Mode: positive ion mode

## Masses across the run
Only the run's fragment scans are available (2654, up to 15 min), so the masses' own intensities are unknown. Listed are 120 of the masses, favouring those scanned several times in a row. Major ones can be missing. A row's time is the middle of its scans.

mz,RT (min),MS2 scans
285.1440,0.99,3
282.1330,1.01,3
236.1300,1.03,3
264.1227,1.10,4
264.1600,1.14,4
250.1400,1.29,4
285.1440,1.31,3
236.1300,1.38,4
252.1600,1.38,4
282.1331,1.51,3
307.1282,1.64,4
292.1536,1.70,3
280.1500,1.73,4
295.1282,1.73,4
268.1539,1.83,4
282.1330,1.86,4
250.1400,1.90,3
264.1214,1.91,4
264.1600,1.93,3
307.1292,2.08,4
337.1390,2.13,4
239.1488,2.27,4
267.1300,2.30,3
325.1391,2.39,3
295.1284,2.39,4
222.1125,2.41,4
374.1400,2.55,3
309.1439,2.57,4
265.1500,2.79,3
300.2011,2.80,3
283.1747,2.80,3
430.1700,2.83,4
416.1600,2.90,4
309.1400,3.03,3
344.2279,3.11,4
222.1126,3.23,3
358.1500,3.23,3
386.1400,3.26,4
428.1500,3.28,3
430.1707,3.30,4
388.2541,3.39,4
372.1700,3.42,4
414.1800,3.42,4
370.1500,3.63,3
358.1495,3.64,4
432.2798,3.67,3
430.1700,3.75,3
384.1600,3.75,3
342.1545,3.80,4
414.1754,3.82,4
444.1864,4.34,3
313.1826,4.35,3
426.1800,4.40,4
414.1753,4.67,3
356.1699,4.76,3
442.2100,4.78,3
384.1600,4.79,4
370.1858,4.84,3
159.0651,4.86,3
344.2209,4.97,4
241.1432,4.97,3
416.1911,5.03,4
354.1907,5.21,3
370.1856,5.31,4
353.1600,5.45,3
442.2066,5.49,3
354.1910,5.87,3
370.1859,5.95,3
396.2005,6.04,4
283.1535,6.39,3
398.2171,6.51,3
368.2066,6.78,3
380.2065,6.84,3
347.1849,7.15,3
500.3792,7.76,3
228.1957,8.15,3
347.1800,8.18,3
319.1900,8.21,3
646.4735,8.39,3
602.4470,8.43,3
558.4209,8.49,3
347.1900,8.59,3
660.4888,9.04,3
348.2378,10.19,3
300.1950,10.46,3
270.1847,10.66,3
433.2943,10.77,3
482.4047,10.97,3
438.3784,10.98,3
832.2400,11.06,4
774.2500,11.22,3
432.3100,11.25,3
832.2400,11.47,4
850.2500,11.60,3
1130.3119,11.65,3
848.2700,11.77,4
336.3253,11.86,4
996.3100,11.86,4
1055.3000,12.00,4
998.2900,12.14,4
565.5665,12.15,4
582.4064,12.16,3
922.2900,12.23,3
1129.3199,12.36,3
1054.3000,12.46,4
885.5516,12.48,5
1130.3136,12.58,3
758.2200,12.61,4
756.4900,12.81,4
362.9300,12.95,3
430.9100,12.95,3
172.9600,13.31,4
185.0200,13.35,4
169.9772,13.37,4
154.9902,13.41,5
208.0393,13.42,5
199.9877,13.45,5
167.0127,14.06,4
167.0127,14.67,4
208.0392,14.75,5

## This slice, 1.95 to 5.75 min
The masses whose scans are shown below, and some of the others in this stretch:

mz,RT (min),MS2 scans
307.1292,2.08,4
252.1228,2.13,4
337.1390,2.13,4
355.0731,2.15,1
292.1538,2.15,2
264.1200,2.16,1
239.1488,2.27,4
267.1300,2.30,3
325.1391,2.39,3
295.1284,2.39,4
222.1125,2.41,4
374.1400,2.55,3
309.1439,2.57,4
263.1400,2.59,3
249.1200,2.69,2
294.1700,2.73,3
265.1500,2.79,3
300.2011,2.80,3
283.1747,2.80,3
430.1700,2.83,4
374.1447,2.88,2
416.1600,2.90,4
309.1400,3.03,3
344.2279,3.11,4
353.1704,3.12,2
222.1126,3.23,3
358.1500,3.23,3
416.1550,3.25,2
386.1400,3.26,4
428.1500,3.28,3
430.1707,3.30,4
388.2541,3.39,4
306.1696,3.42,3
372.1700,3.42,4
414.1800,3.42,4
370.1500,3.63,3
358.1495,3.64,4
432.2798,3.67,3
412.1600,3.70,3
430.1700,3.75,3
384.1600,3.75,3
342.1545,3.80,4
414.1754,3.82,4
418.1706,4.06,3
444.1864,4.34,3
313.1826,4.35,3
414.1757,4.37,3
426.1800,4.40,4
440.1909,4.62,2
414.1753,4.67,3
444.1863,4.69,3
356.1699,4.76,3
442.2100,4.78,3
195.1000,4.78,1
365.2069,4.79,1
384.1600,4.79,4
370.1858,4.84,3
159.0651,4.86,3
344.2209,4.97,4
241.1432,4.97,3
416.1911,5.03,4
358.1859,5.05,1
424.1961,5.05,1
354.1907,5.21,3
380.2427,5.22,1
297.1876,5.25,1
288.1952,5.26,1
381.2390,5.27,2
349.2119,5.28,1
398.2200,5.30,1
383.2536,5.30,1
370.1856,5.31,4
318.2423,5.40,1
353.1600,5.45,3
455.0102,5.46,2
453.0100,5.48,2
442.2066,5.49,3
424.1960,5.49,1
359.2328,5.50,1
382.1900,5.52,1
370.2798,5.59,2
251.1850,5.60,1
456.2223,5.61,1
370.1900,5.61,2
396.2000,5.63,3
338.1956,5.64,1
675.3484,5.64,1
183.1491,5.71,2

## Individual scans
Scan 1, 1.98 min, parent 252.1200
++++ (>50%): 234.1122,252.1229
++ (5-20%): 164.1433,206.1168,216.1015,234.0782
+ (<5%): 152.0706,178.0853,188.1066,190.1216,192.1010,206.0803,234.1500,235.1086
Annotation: Best ion formula, uncertain: C13H18NO4+. Confidence 0.79.
Annotated peaks:
  252.1229: precursor
  234.1122: C13H16NO3+ (H2O lost)
  216.1015: C13H14NO2+ (2 H2O lost)
  206.1168: C12H16NO2+ (CH2O2 lost)
  188.1066: C12H14NO+ (CH2O2 + H2O lost)
  164.1433: C11H18N+ (C2O4 lost)

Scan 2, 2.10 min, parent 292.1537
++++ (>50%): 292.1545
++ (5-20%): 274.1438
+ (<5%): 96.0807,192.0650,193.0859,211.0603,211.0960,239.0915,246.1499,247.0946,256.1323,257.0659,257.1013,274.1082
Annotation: Likely formula C16H21NO4 ([M+H]+, ion C16H22NO4+). Confidence 0.75.
Annotated peaks:
  292.1545: precursor
  274.1438: C16H20NO3+ (H2O lost)
  256.1323: C16H18NO2+ (2 H2O lost)
  211.0960: C11H15O4+ (C5H7N lost)
  193.0859: C11H13O3+ (C5H9NO lost)
  192.0650: C10H10NO3+
  96.0807: C6H10N+

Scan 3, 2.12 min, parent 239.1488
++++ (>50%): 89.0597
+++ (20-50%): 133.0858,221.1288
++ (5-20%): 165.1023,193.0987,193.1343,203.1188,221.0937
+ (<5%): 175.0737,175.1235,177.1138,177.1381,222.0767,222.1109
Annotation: Low-mass fragments fit 165.1023 C9H13N2O+, 133.0858 C6H13O3+, 89.0597 C4H9O2+. Tentative formulas, best first: C10H23O6+ 0.15. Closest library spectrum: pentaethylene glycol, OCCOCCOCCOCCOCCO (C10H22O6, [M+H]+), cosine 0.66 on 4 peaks; too weak to name it.

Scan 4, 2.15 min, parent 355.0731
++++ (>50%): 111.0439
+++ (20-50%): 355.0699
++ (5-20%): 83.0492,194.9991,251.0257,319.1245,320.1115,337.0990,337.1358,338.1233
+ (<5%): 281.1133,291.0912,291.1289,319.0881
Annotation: Low-mass fragments fit 111.0439 C6H7O2+, 83.0492 C5H7O+. Tentative formulas, best first: C19H16O5P+ 0.15. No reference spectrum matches.

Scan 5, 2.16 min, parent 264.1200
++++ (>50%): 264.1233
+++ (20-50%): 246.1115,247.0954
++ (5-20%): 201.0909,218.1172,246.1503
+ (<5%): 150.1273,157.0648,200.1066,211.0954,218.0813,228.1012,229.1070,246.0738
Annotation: Best ion formula, uncertain: C14H18NO4+. Confidence 0.79.
Annotated peaks:
  264.1233: precursor
  247.0954: C14H15O4+ (NH3 lost)
  246.1115: C14H16NO3+ (H2O lost)
  228.1012: C14H14NO2+ (2 H2O lost)
  218.1172: C13H16NO2+ (CH2O2 lost)
  218.0813: C12H12NO3+ (C2H6O lost)
  211.0954: C11H15O4+ (C3H3N lost)
  201.0909: C13H13O2+ (CH5NO2 lost)
  200.1066: C13H14NO+ (CH2O2 + H2O lost)
  157.0648: C11H9O+
  150.1273: C10H16N+

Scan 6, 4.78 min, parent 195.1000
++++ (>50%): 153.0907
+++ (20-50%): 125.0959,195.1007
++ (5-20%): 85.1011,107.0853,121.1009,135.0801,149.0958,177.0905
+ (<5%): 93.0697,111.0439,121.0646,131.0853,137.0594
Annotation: Composition C11H15O3+; not identified further. Confidence 1.00.
Annotated peaks:
  195.1007: precursor
  177.0905: C11H13O2+ (H2O lost)
  153.0907: C9H13O2+ (C2H2O lost)
  149.0958: C10H13O+ (CH2O2 lost)
  135.0801: C9H11O+ (C2H4O2 lost)
  125.0959: C8H13O+ (C3H2O2 lost)
  121.1009: C9H13+ (C2H2O3 lost)
  107.0853: C8H11+ (C3H4O3 lost)

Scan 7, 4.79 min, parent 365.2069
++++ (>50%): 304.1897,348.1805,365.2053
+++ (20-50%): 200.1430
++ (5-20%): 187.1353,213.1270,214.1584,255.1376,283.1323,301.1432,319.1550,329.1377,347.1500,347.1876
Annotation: Precursor ion composition C19H29N2O5+; no structure assigned.
Annotated peaks:
  365.2053: precursor
  348.1805: C19H26NO5+ (NH3 lost)
  319.1550: C18H23O5+ (CH6N2 lost)
  304.1897: C18H26NO3+ (CH3NO2 lost)
  301.1432: C18H21O4+
  283.1323: C18H19O3+
  255.1376: C17H19O2+
  214.1584: C15H20N+
  213.1270: C15H17O+
  200.1430: C14H18N+
  187.1353: C13H17N+•

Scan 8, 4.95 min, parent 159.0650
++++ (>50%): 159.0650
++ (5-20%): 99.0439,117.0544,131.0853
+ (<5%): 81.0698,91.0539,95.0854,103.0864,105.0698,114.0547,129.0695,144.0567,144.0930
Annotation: Composition C7H11O4+; not identified further. May be an in-source fragment. Confidence 1.00.
Annotated peaks:
  159.0650: precursor
  117.0544: C5H9O3+ (C2H2O lost)
  99.0439: C5H7O2+ (C2H4O2 lost)
  81.0698: C6H9+ (CH2O4 lost)

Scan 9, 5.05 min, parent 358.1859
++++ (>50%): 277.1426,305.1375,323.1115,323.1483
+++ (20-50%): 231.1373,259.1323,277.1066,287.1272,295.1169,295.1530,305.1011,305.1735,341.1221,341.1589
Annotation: Likely formula C17H24O7 ([M+NH4]+, ion C17H28NO7+). Confidence 0.96.
Annotated peaks:
  341.1589: C17H25O7+ (NH3 lost)
  323.1483: C17H23O6+ (H2O + NH3 lost)
  305.1375: C17H21O5+ (2 H2O + NH3 lost)
  295.1530: C16H23O5+ (CH5NO2 lost)
  295.1169: C15H19O6+
  287.1272: C17H19O4+
  277.1426: C16H21O4+
  277.1066: C15H17O5+
  259.1323: C16H19O3+
  231.1373: C15H19O2+
Chance of each structure for C17H24O7 [M+NH4]+:
  COC(=O)CC1C(=O)OC2OC3(C)CCC4C(C)CCC1C24OO3 (0.14)
  something else (0.86)

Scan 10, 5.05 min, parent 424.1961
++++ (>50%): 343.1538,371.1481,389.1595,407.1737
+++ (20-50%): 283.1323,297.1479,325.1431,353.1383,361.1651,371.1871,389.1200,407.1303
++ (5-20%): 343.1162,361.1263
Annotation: Likely formula C21H26O8 ([M+NH4]+, ion C21H30NO8+). Confidence 0.95.
Annotated peaks:
  389.1595: C21H25O7+ (H2O + NH3 lost)
  371.1481: C21H23O6+ (2 H2O + NH3 lost)
  361.1651: C20H25O6+ (CH5NO2 lost)
  361.1263: C19H21O7+
  353.1383: C21H21O5+
  343.1538: C20H23O5+
  343.1162: C19H19O6+
  325.1431: C20H21O4+
  297.1479: C19H21O3+
  283.1323: C18H19O3+

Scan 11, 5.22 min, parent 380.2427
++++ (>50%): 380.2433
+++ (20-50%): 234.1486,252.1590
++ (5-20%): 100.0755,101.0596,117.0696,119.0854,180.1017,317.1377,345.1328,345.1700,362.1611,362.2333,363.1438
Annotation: Likely formula C21H33NO5 ([M+H]+, ion C21H34NO5+). Confidence 0.76.
Annotated peaks:
  380.2433: precursor
  362.2333: C21H32NO4+ (H2O lost)
  252.1590: C14H22NO3+
  234.1486: C14H20NO2+
  180.1017: C10H14NO2+
  119.0854: C9H11+
  117.0696: C9H9+
  101.0596: C5H9O2+
  100.0755: C5H10NO+

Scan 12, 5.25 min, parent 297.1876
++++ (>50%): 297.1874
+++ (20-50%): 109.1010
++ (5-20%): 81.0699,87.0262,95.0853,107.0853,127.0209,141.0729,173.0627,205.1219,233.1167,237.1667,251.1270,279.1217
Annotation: Precursor loses C2H4O2 to 237.1667. Low-mass fragments fit 109.1010 C8H13+, 107.0853 C8H11+, 95.0853 C7H11+, 81.0699 C6H9+. Formula: undetermined. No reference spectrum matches.

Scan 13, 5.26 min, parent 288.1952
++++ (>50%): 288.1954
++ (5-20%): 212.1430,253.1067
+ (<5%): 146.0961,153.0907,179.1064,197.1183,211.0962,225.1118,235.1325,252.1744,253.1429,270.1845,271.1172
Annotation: Best ion formula, uncertain: C18H26NO2+. Confidence 0.88.
Annotated peaks:
  288.1954: precursor
  270.1845: C18H24NO+ (H2O lost)
  252.1744: C18H22N+ (2 H2O lost)
  212.1430: C15H18N+ (C3H8O2 lost)
  179.1064: C11H15O2+
  153.0907: C9H13O2+
  146.0961: C10H12N+

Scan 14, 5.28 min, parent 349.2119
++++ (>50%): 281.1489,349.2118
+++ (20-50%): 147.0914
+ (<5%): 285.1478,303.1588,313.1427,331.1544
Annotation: Best ion formula, uncertain: C19H29N2O4+. Confidence 0.58.
Annotated peaks:
  349.2118: precursor
  281.1489: C14H21N2O4+ (C5H8 lost)
  147.0914: C9H11N2+

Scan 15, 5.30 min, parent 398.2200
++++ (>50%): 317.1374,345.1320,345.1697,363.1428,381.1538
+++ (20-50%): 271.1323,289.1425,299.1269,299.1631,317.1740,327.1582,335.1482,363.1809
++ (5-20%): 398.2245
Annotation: Formula: undetermined. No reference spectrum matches.

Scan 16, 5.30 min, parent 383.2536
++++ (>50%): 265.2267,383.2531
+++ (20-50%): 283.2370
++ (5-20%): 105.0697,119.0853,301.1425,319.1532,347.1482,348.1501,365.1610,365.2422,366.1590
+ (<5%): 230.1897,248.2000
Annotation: Likely formula C20H34N2O5 ([M+H]+, ion C20H35N2O5+). Confidence 0.90.
Annotated peaks:
  383.2531: precursor
  365.2422: C20H33N2O4+ (H2O lost)
  283.2370: C16H31N2O2+
  265.2267: C16H29N2O+
  248.2000: C16H26NO+
  230.1897: C16H24N+
  119.0853: C9H11+
  105.0697: C8H9+

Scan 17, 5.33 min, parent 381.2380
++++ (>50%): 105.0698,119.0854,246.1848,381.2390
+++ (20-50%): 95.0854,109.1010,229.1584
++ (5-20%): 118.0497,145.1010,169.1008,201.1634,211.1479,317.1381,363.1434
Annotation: Low-mass fragments fit 169.1008 C13H13+, 145.1010 C11H13+, 119.0854 C9H11+, 118.0497 C4H8NO3+, 109.1010 C8H13+, 105.0698 C8H9+, 95.0854 C7H11+. Tentative formulas, best first: C20H33N2O5+ 0.24. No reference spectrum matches.

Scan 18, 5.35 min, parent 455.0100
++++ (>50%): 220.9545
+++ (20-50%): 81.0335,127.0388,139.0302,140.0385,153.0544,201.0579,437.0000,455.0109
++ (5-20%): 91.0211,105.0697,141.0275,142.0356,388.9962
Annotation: Precursor loses H2O to 437.0000. Low-mass fragments fit 153.0544 C8H9O3+, 127.0388 C6H7O3+, 105.0697 C8H9+, 81.0335 C5H5O+. Tentative formulas, best first: C14H11F3N2O10P+ 0.21; C15H11ClF3N2O9+ 0.21. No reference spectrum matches.

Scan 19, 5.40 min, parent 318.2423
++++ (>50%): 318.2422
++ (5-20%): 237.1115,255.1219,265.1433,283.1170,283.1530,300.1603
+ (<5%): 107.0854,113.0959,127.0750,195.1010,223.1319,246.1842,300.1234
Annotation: Composition C20H32NO2+; not identified further. A better scan would help confirm this. Confidence 0.94.
Annotated peaks:
  318.2422: precursor
  246.1842: C16H24NO+ (C4H8O lost)
  127.0750: C7H11O2+
  113.0959: C7H13O+
  107.0854: C8H11+

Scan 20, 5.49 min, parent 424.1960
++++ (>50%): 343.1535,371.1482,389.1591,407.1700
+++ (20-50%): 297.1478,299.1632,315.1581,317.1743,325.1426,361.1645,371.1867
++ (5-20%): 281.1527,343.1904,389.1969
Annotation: Likely formula C21H26O8 ([M+NH4]+, ion C21H30NO8+). Confidence 0.93.
Annotated peaks:
  407.1700: C21H27O8+ (NH3 lost)
  389.1591: C21H25O7+ (H2O + NH3 lost)
  371.1482: C21H23O6+ (2 H2O + NH3 lost)
  361.1645: C20H25O6+ (CH5NO2 lost)
  343.1535: C20H23O5+
  325.1426: C20H21O4+
  317.1743: C19H25O4+
  315.1581: C19H23O4+
  299.1632: C19H23O3+
  297.1478: C19H21O3+
  281.1527: C19H21O2+

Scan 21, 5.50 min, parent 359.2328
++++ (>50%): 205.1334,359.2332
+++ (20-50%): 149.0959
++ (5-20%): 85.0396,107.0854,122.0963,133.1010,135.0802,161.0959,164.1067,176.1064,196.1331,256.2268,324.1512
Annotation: Likely formula C21H30N2O3 ([M+H]+, ion C21H31N2O3+). Confidence 0.82.
Annotated peaks:
  359.2332: precursor
  205.1334: C12H17N2O+
  196.1331: C11H18NO2+
  176.1064: C11H14NO+
  164.1067: C10H14NO+
  161.0959: C11H13O+
  149.0959: C10H13O+
  135.0802: C9H11O+
  133.1010: C10H13+
  122.0963: C8H12N+
  107.0854: C8H11+
  85.0396: C3H5N2O+

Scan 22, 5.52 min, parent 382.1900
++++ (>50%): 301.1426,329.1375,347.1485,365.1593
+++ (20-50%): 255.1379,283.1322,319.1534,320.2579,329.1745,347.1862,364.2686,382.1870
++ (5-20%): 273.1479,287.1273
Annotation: Reads as metal adduct ion. Confidence 0.83.

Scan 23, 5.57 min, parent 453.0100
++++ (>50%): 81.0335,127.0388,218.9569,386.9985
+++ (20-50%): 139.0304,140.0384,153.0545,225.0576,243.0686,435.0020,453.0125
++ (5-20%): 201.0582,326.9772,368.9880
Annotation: Low-mass fragments fit 153.0545 C8H9O3+, 127.0388 C6H7O3+, 81.0335 C5H5O+. Formula: undetermined. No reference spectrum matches.

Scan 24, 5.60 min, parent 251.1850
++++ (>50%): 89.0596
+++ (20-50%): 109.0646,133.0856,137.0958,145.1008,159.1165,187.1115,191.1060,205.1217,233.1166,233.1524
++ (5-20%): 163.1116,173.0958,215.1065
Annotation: [M+H]+ of C12H26O5; a weak lead is Tetraethyleneglycol monobutyl ether, CCCCOCCOCCOCCOCCO or something close to it. Confidence 0.56. Likely class: Organooxygen compounds.
Annotated peaks:
  163.1116: C11H15O+
  137.0958: C9H13O+
  133.0856: C6H13O3+
  109.0646: C7H9O+
  89.0596: C4H9O2+
Chance of each structure for C12H26O5 [M+H]+:
  Tetraethyleneglycol monobutyl ether, CCCCOCCOCCOCCOCCO (0.40)
  something else (0.60)

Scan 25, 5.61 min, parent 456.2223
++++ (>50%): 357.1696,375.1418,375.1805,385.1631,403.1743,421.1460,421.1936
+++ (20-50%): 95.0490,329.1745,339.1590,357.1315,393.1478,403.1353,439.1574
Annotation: Likely formula C22H30O9 ([M+NH4]+, ion C22H34NO9+). Confidence 0.93.
Annotated peaks:
  403.1743: C22H27O7+ (2 H2O + NH3 lost)
  385.1631: C22H25O6+
  375.1805: C21H27O6+
  375.1418: C20H23O7+
  357.1696: C21H25O5+
  357.1315: C20H21O6+
  339.1590: C21H23O4+
  329.1745: C20H25O4+
  95.0490: C6H7O+

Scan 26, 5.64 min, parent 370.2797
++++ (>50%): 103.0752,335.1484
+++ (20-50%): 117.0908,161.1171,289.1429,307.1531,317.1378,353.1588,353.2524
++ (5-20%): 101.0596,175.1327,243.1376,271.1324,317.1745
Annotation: Likely formula C17H36O7 ([M+NH4]+, ion C17H40NO7+).

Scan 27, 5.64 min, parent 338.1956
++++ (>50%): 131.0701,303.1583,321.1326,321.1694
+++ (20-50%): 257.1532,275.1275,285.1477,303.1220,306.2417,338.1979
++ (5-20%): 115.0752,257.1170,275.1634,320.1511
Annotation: Likely formula C18H24O5 ([M+NH4]+, ion C18H28NO5+). Confidence 0.97.
Annotated peaks:
  338.1979: precursor
  321.1694: C18H25O5+ (NH3 lost)
  303.1583: C18H23O4+ (H2O + NH3 lost)
  285.1477: C18H21O3+ (2 H2O + NH3 lost)
  275.1634: C17H23O3+ (CH5NO2 lost)
  275.1275: C16H19O4+
  257.1532: C17H21O2+
  257.1170: C16H17O3+
  131.0701: C6H11O3+
  115.0752: C6H11O2+

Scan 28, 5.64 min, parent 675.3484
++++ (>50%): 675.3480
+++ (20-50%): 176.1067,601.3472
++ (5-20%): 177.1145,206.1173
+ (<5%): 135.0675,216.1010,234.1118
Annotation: Precursor loses C2H2O3 to 601.3472. Tentative formulas, best first: C35H51N2O11+ 0.13. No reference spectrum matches.

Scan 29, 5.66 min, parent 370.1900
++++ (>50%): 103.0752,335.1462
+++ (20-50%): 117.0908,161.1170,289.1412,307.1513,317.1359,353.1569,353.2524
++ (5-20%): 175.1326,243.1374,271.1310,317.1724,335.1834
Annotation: Low-mass fragments fit 161.1170 C8H17O3+, 117.0908 C6H13O2+, 103.0752 C5H11O2+. Formula: undetermined. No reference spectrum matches.

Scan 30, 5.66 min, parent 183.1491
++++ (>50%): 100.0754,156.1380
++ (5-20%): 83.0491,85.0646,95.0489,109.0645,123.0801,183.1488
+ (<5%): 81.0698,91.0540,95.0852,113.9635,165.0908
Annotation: Likely formula C10H18N2O ([M+H]+, ion C10H19N2O+). Confidence 0.77.
Annotated peaks:
  183.1488: precursor
  156.1380: C9H18NO+ (HCN lost)
  123.0801: C8H11O+ (C2H8N2 lost)
  109.0645: C7H9O+ (C3H10N2 lost)
  100.0754: C5H10NO+ (C5H9N lost)
  95.0489: C6H7O+ (C4H12N2 lost)
  91.0540: C7H7+
  85.0646: C5H9O+ (C5H10N2 lost)
  83.0491: C5H7O+

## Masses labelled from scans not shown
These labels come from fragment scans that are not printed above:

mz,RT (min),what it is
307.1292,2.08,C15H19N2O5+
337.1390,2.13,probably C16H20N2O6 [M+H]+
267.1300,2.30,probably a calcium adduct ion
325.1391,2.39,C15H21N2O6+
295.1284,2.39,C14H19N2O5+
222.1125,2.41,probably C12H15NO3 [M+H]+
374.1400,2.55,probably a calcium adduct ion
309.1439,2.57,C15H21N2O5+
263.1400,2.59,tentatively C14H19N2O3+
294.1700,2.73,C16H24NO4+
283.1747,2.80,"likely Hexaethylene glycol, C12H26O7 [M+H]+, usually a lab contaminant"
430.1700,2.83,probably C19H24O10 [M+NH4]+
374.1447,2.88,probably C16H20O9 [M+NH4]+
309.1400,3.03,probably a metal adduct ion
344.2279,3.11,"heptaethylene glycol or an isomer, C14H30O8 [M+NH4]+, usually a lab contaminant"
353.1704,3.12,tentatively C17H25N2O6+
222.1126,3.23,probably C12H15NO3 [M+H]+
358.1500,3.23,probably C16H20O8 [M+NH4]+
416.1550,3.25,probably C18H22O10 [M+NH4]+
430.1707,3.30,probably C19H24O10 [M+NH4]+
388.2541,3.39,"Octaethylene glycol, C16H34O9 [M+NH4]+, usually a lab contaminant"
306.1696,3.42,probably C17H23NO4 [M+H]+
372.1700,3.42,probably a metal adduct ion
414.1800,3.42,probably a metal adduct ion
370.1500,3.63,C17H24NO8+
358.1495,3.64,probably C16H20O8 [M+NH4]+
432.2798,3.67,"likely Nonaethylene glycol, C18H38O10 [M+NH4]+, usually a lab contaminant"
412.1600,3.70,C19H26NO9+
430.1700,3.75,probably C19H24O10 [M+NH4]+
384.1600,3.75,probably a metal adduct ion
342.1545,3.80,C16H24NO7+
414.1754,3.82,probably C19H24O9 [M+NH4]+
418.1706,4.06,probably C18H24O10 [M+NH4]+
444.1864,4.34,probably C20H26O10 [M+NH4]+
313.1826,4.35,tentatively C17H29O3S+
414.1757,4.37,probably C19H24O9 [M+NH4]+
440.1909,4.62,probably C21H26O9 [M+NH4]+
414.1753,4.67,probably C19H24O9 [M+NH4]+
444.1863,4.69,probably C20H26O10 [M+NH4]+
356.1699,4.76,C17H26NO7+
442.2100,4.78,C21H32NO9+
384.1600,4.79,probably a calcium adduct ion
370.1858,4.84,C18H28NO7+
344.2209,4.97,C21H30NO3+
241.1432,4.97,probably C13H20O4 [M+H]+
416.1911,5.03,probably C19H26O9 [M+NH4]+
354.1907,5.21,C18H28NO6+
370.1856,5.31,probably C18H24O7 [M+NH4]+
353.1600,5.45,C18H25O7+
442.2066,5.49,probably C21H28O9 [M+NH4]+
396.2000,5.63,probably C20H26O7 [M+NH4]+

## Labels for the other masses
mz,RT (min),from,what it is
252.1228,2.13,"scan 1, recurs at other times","tentatively C13H18NO4+ (perhaps background, or a peak's tail)"
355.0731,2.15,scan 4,no label
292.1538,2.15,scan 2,probably C16H21NO4 [M+H]+
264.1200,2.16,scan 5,tentatively C14H18NO4+
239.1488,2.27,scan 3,no label
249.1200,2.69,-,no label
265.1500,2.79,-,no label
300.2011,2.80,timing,"probably [M+NH4]+ of the molecule that gives 283.1747 (likely Hexaethylene glycol), usually a lab contaminant"
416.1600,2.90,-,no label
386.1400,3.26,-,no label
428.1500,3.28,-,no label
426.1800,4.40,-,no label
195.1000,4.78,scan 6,C11H15O3+
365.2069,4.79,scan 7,C19H29N2O5+
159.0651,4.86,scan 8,C7H11O4+
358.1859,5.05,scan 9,probably C17H24O7 [M+NH4]+
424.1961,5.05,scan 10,probably C21H26O8 [M+NH4]+
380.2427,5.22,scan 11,probably C21H33NO5 [M+H]+
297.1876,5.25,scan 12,no label
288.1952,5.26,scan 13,tentatively C18H26NO2+
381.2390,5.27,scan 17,no label
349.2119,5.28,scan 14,tentatively C19H29N2O4+
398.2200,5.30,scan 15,no label
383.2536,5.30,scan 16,probably C20H34N2O5 [M+H]+
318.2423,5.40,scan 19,probably C20H32NO2+
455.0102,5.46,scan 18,no label
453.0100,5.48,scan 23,no label
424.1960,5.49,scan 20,probably C21H26O8 [M+NH4]+
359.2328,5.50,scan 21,probably C21H30N2O3 [M+H]+
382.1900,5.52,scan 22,probably a metal adduct ion
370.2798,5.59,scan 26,probably C17H36O7 [M+NH4]+
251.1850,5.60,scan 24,"tentatively Tetraethyleneglycol monobutyl ether or an isomer, C12H26O5 [M+H]+, usually a lab contaminant"
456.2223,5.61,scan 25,probably C22H30O9 [M+NH4]+
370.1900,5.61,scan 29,no label
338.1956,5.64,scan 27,probably C18H24O5 [M+NH4]+
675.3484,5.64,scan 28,no label
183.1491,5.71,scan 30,probably C10H18N2O [M+H]+

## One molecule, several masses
- At 2.80 min, 2 masses probably come from one molecule, likely Hexaethylene glycol (C12H26O7), usually a lab contaminant: 283.1747 [M+H]+ and 300.2011 [M+NH4]+.